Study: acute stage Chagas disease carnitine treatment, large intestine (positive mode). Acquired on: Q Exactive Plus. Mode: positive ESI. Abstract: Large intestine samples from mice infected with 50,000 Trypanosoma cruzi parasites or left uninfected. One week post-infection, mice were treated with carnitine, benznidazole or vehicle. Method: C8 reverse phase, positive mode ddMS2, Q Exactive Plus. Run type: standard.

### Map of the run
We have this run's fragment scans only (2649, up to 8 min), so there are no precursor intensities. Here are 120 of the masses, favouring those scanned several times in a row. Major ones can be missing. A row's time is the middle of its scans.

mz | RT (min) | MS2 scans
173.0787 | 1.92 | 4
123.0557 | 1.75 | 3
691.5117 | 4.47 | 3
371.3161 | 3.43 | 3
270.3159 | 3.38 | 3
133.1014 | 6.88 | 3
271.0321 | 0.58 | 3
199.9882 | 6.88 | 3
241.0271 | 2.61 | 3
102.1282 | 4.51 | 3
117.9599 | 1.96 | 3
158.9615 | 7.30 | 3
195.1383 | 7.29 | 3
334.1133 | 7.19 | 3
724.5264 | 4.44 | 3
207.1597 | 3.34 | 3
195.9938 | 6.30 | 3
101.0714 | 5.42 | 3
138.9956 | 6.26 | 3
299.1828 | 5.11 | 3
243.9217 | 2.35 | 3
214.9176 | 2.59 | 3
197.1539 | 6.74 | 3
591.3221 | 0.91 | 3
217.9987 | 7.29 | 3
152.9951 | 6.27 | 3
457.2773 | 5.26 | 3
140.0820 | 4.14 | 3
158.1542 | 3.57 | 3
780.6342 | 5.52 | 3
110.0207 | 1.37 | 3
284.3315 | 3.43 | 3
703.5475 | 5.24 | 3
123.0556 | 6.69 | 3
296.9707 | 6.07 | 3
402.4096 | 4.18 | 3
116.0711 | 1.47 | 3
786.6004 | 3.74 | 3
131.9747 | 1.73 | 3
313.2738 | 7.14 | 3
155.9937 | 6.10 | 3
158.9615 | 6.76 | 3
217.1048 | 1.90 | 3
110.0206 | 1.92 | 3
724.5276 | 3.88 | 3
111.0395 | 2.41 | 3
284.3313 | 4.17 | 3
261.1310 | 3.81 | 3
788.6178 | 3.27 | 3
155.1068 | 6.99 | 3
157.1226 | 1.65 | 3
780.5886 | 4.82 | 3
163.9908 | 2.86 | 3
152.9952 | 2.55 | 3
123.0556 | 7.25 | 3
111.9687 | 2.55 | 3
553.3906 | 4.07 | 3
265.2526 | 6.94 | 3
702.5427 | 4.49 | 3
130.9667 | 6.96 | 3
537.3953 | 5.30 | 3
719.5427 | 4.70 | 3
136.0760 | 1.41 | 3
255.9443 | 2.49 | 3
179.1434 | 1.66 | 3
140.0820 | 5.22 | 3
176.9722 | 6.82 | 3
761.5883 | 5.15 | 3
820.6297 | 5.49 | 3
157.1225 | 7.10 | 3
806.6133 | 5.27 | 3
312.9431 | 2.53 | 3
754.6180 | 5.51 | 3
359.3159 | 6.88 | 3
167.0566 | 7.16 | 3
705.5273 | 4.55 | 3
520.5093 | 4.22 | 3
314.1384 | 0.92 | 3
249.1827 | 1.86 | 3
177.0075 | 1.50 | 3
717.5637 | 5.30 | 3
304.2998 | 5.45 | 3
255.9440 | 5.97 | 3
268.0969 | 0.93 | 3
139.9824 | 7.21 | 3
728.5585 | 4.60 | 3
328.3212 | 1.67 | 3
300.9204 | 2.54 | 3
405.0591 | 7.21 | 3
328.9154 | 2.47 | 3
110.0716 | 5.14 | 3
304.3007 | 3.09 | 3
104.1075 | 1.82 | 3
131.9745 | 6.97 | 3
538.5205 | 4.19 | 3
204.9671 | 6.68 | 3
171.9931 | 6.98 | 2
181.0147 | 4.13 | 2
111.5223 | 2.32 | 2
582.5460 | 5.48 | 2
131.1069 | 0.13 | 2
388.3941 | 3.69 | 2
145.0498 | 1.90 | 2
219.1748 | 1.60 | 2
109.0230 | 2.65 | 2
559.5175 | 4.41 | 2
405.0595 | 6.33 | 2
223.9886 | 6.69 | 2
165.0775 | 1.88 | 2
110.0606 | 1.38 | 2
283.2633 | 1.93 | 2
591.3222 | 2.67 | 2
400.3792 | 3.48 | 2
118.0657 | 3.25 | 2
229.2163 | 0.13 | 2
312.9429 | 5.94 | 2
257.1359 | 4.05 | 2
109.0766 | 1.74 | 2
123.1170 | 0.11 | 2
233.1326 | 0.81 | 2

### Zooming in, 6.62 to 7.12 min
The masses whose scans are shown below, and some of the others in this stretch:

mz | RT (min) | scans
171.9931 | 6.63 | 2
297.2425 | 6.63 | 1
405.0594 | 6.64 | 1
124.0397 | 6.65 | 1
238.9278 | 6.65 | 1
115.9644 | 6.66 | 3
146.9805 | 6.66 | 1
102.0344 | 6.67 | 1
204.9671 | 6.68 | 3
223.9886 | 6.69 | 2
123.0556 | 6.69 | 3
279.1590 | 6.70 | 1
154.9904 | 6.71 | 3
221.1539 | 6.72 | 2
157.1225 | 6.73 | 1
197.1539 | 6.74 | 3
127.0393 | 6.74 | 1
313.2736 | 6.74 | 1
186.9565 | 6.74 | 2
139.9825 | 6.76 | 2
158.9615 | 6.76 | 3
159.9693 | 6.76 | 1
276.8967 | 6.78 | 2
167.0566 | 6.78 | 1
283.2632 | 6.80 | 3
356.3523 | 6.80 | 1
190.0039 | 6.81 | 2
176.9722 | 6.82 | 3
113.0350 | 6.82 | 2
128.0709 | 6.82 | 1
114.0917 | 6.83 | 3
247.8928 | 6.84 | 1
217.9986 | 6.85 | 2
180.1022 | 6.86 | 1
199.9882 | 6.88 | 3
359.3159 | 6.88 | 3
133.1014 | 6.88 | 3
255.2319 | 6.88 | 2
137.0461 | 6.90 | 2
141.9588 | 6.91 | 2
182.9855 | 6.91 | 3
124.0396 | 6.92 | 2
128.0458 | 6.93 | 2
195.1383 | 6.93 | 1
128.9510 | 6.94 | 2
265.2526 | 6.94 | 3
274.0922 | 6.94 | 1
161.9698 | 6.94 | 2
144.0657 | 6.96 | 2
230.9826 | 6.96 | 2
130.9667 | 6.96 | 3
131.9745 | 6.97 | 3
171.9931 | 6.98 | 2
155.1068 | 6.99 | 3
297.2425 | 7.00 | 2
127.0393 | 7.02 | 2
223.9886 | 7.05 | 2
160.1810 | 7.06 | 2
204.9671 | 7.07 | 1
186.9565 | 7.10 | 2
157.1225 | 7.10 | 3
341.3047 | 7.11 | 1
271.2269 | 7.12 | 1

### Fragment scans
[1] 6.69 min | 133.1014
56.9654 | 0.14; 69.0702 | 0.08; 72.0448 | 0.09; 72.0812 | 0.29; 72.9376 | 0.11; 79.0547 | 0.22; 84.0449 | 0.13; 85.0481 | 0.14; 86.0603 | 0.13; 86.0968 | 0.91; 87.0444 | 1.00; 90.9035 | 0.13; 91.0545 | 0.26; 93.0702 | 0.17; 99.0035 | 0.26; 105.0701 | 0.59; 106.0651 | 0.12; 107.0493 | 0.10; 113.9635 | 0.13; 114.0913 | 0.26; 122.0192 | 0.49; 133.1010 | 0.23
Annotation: Mass differences fit C2H4 to 105.0701, C3H6 to 91.0545. By mass alone: 105.0701 C8H9+, 93.0702 C7H9+, 91.0545 C7H7+, 79.0547 C6H7+. Commonly read as 91.0545 (benzyl or tropylium), though other structures fit. No formula scored well. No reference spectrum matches.

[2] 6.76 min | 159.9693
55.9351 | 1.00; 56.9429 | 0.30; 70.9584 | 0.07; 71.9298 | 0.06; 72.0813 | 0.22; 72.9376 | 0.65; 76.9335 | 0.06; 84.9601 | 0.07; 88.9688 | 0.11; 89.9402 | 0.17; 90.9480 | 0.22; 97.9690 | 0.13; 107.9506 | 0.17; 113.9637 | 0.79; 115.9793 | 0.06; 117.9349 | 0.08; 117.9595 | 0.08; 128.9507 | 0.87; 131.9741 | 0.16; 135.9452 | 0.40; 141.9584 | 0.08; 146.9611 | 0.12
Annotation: Reads as inorganic or metal-containing ion.

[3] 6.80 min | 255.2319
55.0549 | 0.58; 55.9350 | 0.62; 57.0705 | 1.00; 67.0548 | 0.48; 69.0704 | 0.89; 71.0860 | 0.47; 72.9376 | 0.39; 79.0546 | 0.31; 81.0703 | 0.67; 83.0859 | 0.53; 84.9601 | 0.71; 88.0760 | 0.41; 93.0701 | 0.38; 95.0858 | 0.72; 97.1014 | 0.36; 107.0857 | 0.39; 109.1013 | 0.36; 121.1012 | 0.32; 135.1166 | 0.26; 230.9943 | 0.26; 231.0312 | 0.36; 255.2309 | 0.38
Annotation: By mass alone: 109.1013 C8H13+, 97.1014 C7H13+, 95.0858 C7H11+, 83.0859 C6H11+, 81.0703 C6H9+, 71.0860 C5H11+, 69.0704 C5H9+, 67.0548 C5H7+, 57.0705 C4H9+, 55.0549 C4H7+. No formula scored well. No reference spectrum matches.

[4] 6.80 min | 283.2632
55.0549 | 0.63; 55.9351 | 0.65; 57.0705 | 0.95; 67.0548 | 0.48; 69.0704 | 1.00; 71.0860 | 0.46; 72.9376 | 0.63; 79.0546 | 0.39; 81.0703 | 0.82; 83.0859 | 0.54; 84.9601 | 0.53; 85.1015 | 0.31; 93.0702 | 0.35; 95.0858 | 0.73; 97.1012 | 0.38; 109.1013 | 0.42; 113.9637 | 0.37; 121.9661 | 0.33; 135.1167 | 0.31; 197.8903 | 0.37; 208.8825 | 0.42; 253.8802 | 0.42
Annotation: By mass alone: 109.1013 C8H13+, 97.1012 C7H13+, 95.0858 C7H11+, 85.1015 C6H13+, 83.0859 C6H11+, 81.0703 C6H9+, 79.0546 C6H7+, 71.0860 C5H11+, 69.0704 C5H9+, 67.0548 C5H7+, 57.0705 C4H9+, 55.0549 C4H7+. No formula scored well. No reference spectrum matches.

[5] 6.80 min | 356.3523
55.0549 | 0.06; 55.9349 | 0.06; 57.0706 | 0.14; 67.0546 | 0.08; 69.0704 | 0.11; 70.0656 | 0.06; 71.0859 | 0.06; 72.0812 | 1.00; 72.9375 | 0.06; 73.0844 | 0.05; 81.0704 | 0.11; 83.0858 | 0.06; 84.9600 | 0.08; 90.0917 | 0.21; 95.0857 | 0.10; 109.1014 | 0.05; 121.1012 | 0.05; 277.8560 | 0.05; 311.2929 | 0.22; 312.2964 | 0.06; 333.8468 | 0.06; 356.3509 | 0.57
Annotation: Likely formula C22H45NO2 ([M+H]+, ion C22H46NO2+). Class: Fatty Acyls.
Peaks: m/z 55.0549 C4H7+; m/z 57.0706 C4H9+; m/z 67.0546 C5H7+; m/z 69.0704 C5H9+; m/z 70.0656 C4H8N+; m/z 71.0859 C5H11+; m/z 72.0812 C4H10N+; m/z 81.0704 C6H9+; m/z 83.0858 C6H11+; m/z 90.0917 C4H12NO+; m/z 95.0857 C7H11+; m/z 109.1014 C8H13+; m/z 121.1012 C9H13+; m/z 356.3509 C22H46NO2+ (precursor)

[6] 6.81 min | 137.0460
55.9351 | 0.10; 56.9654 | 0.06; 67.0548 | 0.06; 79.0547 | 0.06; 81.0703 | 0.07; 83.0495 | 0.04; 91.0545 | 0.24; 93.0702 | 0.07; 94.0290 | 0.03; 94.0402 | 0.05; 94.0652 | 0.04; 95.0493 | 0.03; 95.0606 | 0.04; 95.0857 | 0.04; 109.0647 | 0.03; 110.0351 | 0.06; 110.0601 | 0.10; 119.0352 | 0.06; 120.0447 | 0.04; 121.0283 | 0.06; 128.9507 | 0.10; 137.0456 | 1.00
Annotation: Likely formula C5H4N4O ([M+H]+, ion C5H5N4O+).

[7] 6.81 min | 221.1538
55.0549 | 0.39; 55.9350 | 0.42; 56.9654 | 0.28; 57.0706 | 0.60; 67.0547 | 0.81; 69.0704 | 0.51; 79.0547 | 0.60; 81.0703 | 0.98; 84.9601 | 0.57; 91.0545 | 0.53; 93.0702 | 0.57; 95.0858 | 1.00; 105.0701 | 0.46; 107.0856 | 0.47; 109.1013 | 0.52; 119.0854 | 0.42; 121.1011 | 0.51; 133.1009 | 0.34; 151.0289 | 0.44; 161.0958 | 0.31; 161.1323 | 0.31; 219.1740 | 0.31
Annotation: Composition C14H21O2+; not identified further.
Peaks: m/z 55.0549 C4H7+; m/z 57.0706 C4H9+; m/z 67.0547 C5H7+; m/z 69.0704 C5H9+; m/z 79.0547 C6H7+; m/z 81.0703 C6H9+; m/z 91.0545 C7H7+; m/z 93.0702 C7H9+; m/z 95.0858 C7H11+; m/z 105.0701 C8H9+; m/z 107.0856 C8H11+; m/z 109.1013 C8H13+; m/z 119.0854 C9H11+; m/z 121.1011 C9H13+; m/z 133.1009 C10H13+ (C4H8O2 lost); m/z 161.0958 C11H13O+ (C3H8O lost); m/z 161.1323 C12H17+ (C2H4O2 lost)

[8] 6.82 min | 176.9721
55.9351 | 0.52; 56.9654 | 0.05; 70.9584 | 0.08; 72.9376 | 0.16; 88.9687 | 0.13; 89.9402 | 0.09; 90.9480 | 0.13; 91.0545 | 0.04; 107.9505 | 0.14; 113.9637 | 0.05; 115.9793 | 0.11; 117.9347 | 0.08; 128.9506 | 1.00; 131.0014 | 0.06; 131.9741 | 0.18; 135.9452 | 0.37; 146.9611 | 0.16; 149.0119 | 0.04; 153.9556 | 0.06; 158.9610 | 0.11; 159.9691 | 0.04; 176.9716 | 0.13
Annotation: Reads as inorganic or metal-containing ion.

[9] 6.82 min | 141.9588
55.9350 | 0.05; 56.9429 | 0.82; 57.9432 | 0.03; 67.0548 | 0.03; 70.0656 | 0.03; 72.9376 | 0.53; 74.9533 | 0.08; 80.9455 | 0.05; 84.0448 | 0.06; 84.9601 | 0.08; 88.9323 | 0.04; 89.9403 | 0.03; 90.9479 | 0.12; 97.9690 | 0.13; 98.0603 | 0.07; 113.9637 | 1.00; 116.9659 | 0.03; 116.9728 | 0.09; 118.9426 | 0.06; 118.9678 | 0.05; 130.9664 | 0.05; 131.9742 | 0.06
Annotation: Likely iron adduct ion: FeC3H4NO2+.

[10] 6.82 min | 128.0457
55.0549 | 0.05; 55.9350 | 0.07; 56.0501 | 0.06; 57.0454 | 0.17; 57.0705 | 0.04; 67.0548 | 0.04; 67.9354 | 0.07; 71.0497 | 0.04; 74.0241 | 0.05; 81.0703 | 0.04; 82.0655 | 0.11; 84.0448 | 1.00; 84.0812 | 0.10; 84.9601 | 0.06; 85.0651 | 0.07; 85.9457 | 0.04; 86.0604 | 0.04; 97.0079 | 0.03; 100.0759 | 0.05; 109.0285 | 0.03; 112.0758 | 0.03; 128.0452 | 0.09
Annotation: Best ion formula, uncertain: C4H6N3O2+.

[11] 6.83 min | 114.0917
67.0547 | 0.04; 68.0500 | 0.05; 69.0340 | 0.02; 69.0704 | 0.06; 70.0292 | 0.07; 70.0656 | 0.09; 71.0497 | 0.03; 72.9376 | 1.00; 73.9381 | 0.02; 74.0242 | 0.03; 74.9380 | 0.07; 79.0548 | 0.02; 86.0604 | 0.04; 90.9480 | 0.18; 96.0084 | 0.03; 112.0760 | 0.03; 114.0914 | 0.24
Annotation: Best ion formula, uncertain: C6H12NO+. Much of the strong signal is not assigned to this ion.

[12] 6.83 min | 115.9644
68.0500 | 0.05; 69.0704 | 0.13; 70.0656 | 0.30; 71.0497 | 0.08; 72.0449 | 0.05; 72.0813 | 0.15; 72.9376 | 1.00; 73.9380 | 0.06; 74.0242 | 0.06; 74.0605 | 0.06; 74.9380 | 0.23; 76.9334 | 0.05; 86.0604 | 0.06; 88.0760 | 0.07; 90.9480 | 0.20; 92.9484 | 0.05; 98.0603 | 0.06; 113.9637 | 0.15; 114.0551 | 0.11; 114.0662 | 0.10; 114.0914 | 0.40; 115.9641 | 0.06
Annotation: Reads as inorganic or metal-containing ion. A better scan would help confirm this.

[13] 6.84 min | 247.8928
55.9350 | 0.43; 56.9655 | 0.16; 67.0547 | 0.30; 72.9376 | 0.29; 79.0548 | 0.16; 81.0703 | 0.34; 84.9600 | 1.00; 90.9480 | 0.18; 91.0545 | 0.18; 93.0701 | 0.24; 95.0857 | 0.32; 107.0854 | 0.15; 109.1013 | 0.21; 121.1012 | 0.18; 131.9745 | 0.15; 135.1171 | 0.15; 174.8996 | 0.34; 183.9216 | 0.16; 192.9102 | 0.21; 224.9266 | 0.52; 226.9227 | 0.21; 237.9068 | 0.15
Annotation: No formula scored well. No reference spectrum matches.

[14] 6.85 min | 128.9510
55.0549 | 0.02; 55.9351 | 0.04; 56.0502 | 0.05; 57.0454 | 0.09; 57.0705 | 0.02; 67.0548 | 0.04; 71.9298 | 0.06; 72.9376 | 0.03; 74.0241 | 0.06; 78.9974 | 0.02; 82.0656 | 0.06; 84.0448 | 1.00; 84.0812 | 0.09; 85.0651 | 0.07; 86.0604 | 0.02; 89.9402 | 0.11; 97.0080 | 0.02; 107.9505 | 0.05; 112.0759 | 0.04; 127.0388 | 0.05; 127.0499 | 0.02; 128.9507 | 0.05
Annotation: Best ion formula, uncertain: C2H3Cl2O2+. A better scan would help confirm this. Much of the strong signal is not assigned to this ion.

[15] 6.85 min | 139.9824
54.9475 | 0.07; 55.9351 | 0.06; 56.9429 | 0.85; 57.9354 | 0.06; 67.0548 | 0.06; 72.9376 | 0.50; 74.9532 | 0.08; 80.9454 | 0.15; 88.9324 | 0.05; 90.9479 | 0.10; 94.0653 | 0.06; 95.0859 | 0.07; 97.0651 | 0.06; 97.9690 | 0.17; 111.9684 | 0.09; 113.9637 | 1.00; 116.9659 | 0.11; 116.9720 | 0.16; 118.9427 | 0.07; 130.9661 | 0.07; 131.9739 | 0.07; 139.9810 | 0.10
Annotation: Reads as inorganic or metal-containing ion.

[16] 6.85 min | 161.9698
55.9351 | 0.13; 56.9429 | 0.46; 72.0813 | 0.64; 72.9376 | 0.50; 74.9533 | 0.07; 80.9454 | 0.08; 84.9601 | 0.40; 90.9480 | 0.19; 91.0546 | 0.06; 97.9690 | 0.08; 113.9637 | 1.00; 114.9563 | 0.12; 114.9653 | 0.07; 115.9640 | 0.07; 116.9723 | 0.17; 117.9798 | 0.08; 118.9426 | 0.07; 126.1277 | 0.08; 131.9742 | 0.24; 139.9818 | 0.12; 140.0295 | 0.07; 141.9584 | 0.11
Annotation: Reads as inorganic or metal-containing ion.

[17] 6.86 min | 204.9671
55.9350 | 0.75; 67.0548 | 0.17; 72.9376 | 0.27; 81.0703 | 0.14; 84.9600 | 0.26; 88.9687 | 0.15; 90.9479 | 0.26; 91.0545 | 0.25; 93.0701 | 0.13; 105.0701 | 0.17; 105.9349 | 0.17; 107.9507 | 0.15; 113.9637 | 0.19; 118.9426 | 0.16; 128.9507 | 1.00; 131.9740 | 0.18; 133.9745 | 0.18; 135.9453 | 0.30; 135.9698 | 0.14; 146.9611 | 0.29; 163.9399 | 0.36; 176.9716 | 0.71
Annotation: Reads as inorganic or metal-containing ion.

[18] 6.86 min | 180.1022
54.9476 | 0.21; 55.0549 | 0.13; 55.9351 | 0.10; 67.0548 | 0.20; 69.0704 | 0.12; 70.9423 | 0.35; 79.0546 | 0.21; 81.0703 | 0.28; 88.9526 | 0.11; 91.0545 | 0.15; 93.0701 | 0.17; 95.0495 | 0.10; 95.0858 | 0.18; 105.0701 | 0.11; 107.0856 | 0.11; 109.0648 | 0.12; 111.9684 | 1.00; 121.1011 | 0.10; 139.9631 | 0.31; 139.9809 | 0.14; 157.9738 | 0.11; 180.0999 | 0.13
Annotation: Best ion formula, uncertain: C10H14NO2+. Much of the strong signal is not assigned to this ion.

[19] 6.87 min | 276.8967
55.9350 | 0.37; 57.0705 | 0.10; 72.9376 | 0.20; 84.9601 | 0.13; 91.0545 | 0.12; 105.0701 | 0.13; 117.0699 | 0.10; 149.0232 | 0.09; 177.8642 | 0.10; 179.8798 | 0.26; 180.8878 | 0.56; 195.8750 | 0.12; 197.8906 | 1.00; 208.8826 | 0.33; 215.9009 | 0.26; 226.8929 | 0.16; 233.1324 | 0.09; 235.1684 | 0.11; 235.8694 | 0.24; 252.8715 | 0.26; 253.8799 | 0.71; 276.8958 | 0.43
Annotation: Reads as inorganic or metal-containing ion.

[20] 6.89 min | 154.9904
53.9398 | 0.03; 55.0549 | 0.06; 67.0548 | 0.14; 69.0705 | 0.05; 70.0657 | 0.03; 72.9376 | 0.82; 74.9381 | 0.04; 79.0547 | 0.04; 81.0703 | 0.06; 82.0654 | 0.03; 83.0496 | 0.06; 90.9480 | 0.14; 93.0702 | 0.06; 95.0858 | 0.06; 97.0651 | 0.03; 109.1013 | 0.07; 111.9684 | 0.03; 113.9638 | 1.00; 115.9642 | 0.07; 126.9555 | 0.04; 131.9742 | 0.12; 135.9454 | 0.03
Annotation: Likely iron adduct ion: FeC4H7N2O+.

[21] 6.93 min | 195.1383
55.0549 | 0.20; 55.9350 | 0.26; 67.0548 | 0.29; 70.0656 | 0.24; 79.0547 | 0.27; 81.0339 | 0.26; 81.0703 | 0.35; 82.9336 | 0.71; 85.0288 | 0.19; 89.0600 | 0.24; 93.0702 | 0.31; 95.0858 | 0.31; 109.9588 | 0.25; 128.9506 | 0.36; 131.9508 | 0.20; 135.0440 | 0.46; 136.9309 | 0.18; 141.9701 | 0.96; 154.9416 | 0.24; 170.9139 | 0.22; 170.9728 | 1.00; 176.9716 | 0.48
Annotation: By mass alone: 95.0858 C7H11+, 93.0702 C7H9+, 89.0600 C4H9O2+, 85.0288 C4H5O2+, 81.0703 C6H9+, 81.0339 C5H5O+, 79.0547 C6H7+, 67.0548 C5H7+, 55.0549 C4H7+. Commonly read as 89.0600 (polyethylene glycol unit), though other structures fit. No formula scored well. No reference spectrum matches.

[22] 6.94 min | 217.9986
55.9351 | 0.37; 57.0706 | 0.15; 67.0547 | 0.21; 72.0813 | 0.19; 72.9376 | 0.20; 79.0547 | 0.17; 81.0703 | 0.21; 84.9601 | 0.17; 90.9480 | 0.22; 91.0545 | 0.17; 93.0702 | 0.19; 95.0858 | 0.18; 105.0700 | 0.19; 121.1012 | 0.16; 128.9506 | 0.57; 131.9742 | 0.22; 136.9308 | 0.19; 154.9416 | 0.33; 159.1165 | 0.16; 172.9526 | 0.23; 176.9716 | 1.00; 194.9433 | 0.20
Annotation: Reads as inorganic or metal-containing ion.

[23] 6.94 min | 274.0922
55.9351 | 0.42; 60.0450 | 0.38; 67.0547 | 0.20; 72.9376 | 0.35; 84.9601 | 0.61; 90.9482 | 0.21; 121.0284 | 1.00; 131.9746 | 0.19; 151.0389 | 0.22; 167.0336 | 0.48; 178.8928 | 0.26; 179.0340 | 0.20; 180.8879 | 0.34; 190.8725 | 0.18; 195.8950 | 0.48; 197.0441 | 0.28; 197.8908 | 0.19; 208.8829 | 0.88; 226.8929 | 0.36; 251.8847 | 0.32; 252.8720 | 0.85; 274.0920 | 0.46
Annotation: [M+H-H2O]+ of C11H17NO8; a weak lead is 5-N-Acetyl-2-deoxy-2,3-didehydro-neuraminic acid, CC(=O)NC1C(O)C=C(C(=O)O)OC1C(O)C(O)CO or something close to it. Much of the strong signal is not assigned to this ion.

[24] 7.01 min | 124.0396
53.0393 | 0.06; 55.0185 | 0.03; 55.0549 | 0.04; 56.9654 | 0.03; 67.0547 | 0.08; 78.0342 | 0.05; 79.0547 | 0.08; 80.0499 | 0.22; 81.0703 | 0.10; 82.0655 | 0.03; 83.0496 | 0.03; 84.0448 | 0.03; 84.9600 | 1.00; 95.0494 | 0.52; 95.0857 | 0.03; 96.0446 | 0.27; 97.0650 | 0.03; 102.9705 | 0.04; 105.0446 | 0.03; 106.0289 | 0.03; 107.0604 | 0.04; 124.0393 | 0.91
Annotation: Composition C6H6NO2+; not identified further.

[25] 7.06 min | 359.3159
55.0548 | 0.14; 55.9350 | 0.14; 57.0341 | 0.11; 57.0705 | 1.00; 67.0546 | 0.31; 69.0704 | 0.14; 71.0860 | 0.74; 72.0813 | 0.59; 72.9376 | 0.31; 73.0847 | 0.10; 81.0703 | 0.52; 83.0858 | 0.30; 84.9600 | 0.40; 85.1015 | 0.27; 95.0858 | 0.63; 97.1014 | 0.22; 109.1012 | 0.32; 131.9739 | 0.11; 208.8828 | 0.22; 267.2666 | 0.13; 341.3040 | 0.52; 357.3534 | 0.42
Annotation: Composition C21H43O4+; not identified further.
Peaks: m/z 55.0548 C4H7+; m/z 57.0341 C3H5O+; m/z 57.0705 C4H9+; m/z 67.0546 C5H7+; m/z 69.0704 C5H9+; m/z 71.0860 C5H11+; m/z 81.0703 C6H9+; m/z 83.0858 C6H11+; m/z 85.1015 C6H13+; m/z 95.0858 C7H11+; m/z 97.1014 C7H13+; m/z 109.1012 C8H13+

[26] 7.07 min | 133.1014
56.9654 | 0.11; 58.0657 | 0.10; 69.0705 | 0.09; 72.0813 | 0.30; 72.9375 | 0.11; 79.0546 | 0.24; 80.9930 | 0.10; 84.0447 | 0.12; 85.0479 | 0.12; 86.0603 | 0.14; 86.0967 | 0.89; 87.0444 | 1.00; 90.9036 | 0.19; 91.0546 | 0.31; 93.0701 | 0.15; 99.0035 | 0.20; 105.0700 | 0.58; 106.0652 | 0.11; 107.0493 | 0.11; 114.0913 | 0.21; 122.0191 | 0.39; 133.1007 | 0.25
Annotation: Mass differences fit C2H4 to 105.0700, C3H6 to 91.0546. By mass alone: 105.0700 C8H9+, 93.0701 C7H9+, 91.0546 C7H7+, 79.0546 C6H7+. Commonly read as 91.0546 (benzyl or tropylium), though other structures fit. No formula scored well. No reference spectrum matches.

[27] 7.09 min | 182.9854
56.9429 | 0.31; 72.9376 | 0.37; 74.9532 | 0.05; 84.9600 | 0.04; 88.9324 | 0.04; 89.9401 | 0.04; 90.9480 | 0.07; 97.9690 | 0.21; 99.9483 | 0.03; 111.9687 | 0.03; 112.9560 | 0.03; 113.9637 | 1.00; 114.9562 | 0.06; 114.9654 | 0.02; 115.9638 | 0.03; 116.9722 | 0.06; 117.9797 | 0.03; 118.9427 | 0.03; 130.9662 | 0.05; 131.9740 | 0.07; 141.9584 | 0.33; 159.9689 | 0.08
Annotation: Reads as inorganic or metal-containing ion.

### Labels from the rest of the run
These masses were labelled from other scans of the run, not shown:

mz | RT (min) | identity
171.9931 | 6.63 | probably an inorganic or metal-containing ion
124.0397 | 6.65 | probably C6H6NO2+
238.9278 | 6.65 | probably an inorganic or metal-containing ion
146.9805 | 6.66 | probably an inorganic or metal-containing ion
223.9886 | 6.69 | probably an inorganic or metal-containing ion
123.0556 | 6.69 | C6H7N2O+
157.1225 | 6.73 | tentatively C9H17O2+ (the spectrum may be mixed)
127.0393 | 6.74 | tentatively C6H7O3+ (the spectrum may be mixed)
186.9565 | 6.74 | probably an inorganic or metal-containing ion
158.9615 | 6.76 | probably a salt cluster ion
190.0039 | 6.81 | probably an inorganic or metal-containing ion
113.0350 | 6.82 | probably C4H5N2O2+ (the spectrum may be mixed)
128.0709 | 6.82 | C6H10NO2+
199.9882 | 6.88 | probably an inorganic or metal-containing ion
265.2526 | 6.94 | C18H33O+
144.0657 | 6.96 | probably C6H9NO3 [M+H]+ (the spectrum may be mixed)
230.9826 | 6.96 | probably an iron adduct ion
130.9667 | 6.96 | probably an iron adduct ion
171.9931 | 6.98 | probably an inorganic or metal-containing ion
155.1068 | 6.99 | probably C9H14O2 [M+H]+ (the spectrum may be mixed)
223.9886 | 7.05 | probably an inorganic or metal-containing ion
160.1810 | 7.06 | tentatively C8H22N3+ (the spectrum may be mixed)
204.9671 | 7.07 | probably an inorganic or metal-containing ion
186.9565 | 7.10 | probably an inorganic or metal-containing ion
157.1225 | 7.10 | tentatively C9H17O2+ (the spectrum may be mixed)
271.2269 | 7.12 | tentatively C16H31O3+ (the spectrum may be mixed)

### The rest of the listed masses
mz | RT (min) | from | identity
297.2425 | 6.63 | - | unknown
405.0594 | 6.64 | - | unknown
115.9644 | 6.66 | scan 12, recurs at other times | probably an inorganic or metal-containing ion (perhaps background, or a peak's tail)
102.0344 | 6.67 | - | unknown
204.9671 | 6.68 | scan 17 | probably an inorganic or metal-containing ion
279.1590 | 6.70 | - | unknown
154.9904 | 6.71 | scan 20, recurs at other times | probably an iron adduct ion (perhaps background, or a peak's tail)
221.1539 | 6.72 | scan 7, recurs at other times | C14H21O2+ (perhaps background, or a peak's tail)
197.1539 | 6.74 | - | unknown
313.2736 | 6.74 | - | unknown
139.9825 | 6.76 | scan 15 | probably an inorganic or metal-containing ion
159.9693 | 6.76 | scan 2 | probably an inorganic or metal-containing ion
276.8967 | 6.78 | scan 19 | probably an inorganic or metal-containing ion
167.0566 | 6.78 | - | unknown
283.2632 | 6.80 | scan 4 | unknown
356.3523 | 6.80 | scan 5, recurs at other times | probably C22H45NO2 [M+H]+ (perhaps background, or a peak's tail)
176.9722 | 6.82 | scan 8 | probably an inorganic or metal-containing ion
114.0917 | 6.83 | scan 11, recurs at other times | tentatively C6H12NO+ (the spectrum may be mixed) (perhaps background, or a peak's tail)
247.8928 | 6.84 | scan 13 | unknown
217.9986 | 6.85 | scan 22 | probably an inorganic or metal-containing ion
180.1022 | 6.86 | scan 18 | tentatively C10H14NO2+ (the spectrum may be mixed)
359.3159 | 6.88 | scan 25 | C21H43O4+
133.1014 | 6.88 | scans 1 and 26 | unknown
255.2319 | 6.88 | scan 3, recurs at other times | unknown (perhaps background, or a peak's tail)
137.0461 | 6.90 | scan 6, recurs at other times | probably C5H4N4O [M+H]+ (perhaps background, or a peak's tail)
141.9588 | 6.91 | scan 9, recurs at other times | probably an iron adduct ion (perhaps background, or a peak's tail)
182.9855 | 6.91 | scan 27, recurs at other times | probably an inorganic or metal-containing ion (perhaps background, or a peak's tail)
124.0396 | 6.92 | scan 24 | probably C6H6NO2+
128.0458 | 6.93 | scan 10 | tentatively C4H6N3O2+
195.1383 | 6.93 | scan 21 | unknown
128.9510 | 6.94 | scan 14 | tentatively C2H3Cl2O2+ (the spectrum may be mixed)
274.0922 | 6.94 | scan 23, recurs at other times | tentatively 5-N-Acetyl-2-deoxy-2,3-didehydro-neuraminic acid or an isomer, C11H17NO8 [M+H-H2O]+ (the spectrum may be mixed) (perhaps background, or a peak's tail)
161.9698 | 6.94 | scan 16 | probably an inorganic or metal-containing ion
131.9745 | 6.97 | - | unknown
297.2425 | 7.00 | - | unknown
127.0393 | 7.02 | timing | probably [M+H-NH3]+ of the molecule that gives 144.0657 (C6H9NO3)
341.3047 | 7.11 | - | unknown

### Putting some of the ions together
- At 6.96 min, 2 masses probably come from one molecule, C6H9NO3: 144.0657 [M+H]+ and 127.0393 [M+H-NH3]+.